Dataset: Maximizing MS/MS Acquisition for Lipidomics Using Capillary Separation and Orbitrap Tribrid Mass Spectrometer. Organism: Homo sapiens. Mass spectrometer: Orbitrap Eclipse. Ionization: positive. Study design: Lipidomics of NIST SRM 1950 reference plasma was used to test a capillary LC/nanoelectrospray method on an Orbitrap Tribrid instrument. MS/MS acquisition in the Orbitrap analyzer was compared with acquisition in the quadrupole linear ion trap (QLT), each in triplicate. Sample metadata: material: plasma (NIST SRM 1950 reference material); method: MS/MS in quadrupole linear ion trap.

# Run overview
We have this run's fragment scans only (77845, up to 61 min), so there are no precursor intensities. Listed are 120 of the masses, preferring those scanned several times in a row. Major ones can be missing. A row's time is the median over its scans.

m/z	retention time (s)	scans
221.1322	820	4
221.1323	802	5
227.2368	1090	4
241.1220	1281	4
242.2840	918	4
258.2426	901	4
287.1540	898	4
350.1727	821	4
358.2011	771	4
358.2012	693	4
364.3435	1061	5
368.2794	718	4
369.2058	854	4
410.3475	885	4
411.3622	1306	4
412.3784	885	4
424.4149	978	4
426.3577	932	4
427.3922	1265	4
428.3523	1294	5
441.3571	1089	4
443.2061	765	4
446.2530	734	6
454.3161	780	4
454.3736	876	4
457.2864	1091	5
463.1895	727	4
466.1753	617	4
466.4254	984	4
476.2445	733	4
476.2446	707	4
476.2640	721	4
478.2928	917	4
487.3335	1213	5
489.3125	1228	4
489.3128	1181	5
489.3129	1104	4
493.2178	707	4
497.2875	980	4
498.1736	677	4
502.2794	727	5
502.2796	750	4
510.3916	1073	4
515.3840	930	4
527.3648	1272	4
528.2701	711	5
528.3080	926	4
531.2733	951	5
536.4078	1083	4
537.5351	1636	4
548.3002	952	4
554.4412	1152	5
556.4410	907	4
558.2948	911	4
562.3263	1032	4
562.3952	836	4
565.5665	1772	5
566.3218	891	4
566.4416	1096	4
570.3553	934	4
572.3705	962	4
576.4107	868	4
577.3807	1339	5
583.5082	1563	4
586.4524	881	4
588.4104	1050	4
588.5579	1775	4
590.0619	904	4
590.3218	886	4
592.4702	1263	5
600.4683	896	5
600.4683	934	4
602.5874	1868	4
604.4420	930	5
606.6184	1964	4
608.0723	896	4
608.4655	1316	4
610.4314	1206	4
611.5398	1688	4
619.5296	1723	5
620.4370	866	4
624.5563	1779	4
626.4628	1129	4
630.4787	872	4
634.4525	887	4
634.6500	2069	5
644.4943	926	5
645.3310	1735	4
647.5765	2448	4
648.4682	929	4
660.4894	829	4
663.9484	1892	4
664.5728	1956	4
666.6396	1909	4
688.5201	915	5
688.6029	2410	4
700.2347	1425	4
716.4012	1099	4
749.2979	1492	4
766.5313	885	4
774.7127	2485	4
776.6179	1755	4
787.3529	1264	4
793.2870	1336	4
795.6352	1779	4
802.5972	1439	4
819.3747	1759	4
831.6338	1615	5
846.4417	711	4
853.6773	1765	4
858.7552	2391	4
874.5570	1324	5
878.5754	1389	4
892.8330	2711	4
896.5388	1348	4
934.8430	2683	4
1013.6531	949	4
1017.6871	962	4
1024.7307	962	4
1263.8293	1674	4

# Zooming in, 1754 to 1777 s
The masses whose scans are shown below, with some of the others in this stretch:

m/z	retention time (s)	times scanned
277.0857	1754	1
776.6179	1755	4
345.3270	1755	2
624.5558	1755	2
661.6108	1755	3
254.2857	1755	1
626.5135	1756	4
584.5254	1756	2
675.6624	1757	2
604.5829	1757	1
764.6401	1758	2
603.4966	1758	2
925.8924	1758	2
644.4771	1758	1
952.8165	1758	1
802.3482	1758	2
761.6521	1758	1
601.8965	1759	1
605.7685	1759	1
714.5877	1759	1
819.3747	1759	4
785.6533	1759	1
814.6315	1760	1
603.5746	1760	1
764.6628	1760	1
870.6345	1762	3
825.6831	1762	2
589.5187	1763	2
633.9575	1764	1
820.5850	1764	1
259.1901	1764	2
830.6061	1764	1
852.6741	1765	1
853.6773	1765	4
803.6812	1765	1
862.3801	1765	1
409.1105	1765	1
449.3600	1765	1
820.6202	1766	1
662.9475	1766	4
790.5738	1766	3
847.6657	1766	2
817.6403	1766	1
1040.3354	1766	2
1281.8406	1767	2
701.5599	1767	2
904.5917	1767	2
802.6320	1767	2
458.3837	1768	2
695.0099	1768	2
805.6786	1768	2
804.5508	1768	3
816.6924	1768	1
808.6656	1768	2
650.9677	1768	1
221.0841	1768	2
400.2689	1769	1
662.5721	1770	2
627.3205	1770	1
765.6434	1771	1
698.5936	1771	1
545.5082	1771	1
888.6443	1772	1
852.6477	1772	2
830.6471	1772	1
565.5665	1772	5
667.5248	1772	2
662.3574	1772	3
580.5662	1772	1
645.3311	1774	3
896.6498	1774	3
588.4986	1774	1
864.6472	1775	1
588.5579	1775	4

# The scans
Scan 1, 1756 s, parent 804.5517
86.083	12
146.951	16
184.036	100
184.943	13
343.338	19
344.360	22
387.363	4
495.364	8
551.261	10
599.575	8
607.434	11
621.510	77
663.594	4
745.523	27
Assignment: A weak lead: PC 38:7, C46H78NO8P, [M+H]+. This scan alone may not settle the call. Confidence 0.62.
Assigned peaks:
  184.036: C4H11NO5P+
  551.261: C28H42NO8P+•
  599.575: C41H75O2+
  607.434: C39H59O5+
  621.510: C41H67NO3+•

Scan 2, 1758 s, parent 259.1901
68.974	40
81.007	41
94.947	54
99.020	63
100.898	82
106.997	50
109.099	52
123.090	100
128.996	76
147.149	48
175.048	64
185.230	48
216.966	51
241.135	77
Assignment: No annotation.

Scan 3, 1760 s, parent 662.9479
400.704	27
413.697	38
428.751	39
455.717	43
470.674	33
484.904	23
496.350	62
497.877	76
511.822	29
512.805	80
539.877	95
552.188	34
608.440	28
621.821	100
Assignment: Likely inorganic or metal-containing ion. Confidence 0.65.

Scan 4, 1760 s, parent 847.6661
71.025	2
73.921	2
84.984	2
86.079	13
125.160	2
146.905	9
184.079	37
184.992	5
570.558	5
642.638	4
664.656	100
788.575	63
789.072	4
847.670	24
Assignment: Ion formula C48H93N2NaO6P+; adduct and structure open. Another ion of the same compound would help confirm this.

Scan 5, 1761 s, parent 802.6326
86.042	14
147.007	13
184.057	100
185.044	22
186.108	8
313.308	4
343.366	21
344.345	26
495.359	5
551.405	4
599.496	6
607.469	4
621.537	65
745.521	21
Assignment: Tentative composition C45H89NO8P+. This scan alone may not settle the call.

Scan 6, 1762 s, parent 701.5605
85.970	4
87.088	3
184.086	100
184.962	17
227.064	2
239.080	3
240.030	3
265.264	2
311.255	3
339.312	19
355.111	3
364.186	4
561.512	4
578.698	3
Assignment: Tentative composition C39H78N2O6P+. This scan alone may not settle the call. Confidence 0.60.
Assigned peaks:
  364.186: C16H31NO6P+

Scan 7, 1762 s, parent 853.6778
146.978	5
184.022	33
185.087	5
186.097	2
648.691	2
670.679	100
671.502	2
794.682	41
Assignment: Ion formula C47H95N2NaO7P+; adduct and structure open. This scan alone may not settle the call.

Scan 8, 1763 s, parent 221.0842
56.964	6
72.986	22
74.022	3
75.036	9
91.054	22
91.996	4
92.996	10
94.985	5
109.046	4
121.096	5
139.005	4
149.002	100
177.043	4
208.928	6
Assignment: Formula candidates: C12H14ClN2+ 0.11.

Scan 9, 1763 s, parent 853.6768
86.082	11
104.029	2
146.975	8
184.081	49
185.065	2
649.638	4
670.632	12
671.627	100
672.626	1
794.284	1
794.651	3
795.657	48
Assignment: Ion formula C47H95N2NaO7P+; adduct and structure open. This scan alone may not settle the call.

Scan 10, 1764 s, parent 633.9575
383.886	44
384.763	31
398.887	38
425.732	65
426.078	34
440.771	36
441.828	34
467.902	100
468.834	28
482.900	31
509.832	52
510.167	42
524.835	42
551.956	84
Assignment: Likely inorganic or metal-containing ion. Confidence 0.65.

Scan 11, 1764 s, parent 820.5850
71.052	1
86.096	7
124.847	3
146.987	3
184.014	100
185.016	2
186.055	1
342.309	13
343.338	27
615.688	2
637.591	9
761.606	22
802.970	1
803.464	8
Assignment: Tentative composition C47H83NO8P+. Confidence 0.50.
Assigned peaks:
  86.096: C5H12N+
  637.591: C44H77O2+

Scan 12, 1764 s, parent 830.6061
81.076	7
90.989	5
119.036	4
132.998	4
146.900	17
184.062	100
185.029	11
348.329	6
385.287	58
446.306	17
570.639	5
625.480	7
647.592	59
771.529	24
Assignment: Ion formula C49H85NO7P+; adduct and structure open. This scan alone may not settle the call.

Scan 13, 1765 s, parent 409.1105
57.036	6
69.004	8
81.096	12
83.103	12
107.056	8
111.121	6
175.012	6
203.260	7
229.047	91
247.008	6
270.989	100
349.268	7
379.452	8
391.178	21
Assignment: Tentative composition C17H22NaO10+.

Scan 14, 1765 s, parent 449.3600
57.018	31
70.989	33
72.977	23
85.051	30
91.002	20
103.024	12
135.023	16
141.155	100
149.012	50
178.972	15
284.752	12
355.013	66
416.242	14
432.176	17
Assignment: Tentative composition C26H50NaO4+. Another ion of the same compound would help confirm this. Much of the strong signal is not assigned to this ion.

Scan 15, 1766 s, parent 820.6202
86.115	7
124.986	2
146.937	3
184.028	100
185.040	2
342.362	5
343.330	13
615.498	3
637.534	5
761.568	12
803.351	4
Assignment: A weak lead: PC 40:4, C48H88NO8P, [M+H-H2O]+. Confidence 0.52.
Assigned peaks:
  184.028: C8H9O3P+•
  637.534: C46H69O+
  761.568: C45H80NO6P+•

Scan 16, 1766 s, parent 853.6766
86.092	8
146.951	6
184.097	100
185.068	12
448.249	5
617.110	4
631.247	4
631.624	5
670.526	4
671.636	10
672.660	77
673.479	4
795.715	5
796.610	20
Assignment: Likely the lipid SM 42:1;O3 (C47H95N2O7P, [M+Na]+). This scan alone may not settle the call. Confidence 0.89.
Assigned peaks:
  184.097: C9H14NO3+
  672.660: C43H87NNaO2+

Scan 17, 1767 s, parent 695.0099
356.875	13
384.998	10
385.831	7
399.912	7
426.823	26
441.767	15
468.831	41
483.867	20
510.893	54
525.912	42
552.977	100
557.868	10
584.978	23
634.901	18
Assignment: Likely inorganic or metal-containing ion. Confidence 0.65.

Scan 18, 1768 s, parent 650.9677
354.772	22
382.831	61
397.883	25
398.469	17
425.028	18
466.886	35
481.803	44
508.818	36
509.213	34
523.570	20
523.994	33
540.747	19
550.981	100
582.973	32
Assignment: Likely inorganic or metal-containing ion. Confidence 0.65.

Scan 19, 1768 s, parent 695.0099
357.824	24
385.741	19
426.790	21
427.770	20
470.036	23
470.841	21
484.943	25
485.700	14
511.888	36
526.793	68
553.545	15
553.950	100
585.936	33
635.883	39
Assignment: Likely inorganic or metal-containing ion. Confidence 0.65.

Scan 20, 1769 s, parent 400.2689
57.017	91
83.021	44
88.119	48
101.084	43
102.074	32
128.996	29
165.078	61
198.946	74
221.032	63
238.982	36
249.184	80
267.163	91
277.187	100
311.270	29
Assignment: Tentative composition C21H38NO6+. Much of the strong signal is not assigned to this ion.

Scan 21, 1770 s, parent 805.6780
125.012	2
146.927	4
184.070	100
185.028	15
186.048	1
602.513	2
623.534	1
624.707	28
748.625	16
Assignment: Tentative composition C45H94N2O7P+.

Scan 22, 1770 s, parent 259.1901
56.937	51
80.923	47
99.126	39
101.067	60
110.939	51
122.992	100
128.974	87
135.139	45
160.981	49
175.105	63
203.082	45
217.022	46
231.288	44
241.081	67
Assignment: No confident match or formula.

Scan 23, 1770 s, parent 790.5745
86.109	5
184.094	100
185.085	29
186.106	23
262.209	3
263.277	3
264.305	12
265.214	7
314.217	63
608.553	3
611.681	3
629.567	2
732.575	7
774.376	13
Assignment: Tentative composition C46H81NO7P+.

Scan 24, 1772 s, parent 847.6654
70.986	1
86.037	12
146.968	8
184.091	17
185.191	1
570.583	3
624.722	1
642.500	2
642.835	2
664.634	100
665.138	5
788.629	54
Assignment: Ion C48H93N2NaO6P+, likely [M+Na]+ of C48H93N2O6P; structure open. Confidence 0.85. Class: Sphingolipids. This scan alone may not settle the call.
Assigned peaks:
  664.634: C44H83NNaO+

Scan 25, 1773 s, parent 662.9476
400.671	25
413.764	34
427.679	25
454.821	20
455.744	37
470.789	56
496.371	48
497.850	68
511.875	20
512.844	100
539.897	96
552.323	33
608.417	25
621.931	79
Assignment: Likely inorganic or metal-containing ion. Confidence 0.65.

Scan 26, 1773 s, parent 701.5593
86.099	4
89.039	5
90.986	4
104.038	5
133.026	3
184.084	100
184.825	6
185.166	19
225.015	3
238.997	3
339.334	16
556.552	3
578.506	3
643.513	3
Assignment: Tentative composition C39H78N2O6P+. Confidence 0.57.
Assigned peaks:
  89.039: C7H5+
  184.084: C8H12N2O3+•

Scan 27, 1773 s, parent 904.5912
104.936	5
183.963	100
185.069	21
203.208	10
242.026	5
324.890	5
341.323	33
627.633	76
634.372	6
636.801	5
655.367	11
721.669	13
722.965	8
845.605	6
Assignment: Tentative composition C47H87NO13P+.

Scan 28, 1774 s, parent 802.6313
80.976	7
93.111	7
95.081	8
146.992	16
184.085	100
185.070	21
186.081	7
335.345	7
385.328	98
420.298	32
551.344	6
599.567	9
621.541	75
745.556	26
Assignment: A weak lead: PA 42:2, C45H85O8P, [M+NH4]+.

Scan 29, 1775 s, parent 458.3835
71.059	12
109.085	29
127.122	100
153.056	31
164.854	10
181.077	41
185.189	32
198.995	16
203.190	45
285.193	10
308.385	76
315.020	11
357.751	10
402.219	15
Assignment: No confident match or formula.

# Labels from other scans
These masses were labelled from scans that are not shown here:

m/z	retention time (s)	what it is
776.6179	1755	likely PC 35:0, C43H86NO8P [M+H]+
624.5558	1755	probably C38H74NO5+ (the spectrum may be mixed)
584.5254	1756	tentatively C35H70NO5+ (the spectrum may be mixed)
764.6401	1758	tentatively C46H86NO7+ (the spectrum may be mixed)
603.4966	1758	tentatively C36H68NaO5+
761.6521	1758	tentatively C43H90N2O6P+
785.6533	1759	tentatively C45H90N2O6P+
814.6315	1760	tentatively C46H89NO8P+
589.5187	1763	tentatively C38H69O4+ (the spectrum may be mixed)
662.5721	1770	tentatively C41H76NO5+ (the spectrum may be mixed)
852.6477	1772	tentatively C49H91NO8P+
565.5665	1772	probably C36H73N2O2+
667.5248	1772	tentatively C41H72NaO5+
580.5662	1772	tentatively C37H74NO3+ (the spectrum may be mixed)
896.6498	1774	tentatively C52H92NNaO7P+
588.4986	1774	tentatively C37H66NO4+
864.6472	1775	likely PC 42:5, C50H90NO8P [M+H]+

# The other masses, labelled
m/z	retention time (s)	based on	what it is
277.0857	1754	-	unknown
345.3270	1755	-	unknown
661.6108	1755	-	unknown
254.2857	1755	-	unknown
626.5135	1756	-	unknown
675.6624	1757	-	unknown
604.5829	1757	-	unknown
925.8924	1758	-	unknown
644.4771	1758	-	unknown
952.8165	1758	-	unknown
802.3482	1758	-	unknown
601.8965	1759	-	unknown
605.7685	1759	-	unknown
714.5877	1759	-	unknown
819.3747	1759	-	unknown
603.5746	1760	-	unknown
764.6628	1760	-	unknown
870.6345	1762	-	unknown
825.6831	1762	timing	probably [M+H]+ of the molecule that gives 847.6657 (C48H93N2O6P)
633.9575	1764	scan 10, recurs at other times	probably an inorganic or metal-containing ion (perhaps background, or a peak's tail)
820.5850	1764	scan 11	tentatively C47H83NO8P+
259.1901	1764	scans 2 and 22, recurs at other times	unknown (perhaps background, or a peak's tail)
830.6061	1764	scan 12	probably C49H85NO7P+
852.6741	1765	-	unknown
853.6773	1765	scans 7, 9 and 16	likely SM 42:1;O3, C47H95N2O7P [M+Na]+
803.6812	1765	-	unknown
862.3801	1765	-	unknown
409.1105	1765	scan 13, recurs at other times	tentatively C17H22NaO10+ (perhaps background, or a peak's tail)
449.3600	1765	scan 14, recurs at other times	tentatively C26H50NaO4+ (the spectrum may be mixed) (perhaps background, or a peak's tail)
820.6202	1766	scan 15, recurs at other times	tentatively PC 40:4, C48H88NO8P [M+H-H2O]+ (perhaps background, or a peak's tail)
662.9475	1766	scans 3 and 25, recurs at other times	probably an inorganic or metal-containing ion (perhaps background, or a peak's tail)
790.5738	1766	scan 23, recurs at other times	tentatively C46H81NO7P+ (perhaps background, or a peak's tail)
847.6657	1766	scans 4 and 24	probably C48H93N2O6P [M+Na]+
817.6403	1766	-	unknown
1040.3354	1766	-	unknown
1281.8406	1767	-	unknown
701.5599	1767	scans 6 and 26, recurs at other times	tentatively C39H78N2O6P+ (perhaps background, or a peak's tail)
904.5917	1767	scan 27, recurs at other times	tentatively C47H87NO13P+ (perhaps background, or a peak's tail)
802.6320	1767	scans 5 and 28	tentatively PA 42:2, C45H85O8P [M+NH4]+
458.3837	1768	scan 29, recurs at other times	unknown (perhaps background, or a peak's tail)
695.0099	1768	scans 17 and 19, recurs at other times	probably an inorganic or metal-containing ion (perhaps background, or a peak's tail)
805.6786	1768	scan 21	tentatively C45H94N2O7P+
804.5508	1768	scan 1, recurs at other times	tentatively PC 38:7, C46H78NO8P [M+H]+ (perhaps background, or a peak's tail)
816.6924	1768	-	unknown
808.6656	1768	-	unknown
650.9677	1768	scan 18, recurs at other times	probably an inorganic or metal-containing ion (perhaps background, or a peak's tail)
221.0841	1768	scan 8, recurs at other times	unknown (perhaps background, or a peak's tail)
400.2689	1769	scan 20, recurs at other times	tentatively C21H38NO6+ (the spectrum may be mixed) (perhaps background, or a peak's tail)
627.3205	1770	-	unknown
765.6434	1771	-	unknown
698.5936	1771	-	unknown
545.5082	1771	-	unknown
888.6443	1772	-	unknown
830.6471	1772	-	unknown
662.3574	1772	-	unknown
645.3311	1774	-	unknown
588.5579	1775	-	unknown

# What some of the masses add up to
- At 1766 s, 2 masses probably come from one molecule, C48H93N2O6P: 847.6657 [M+Na]+ and 825.6831 [M+H]+.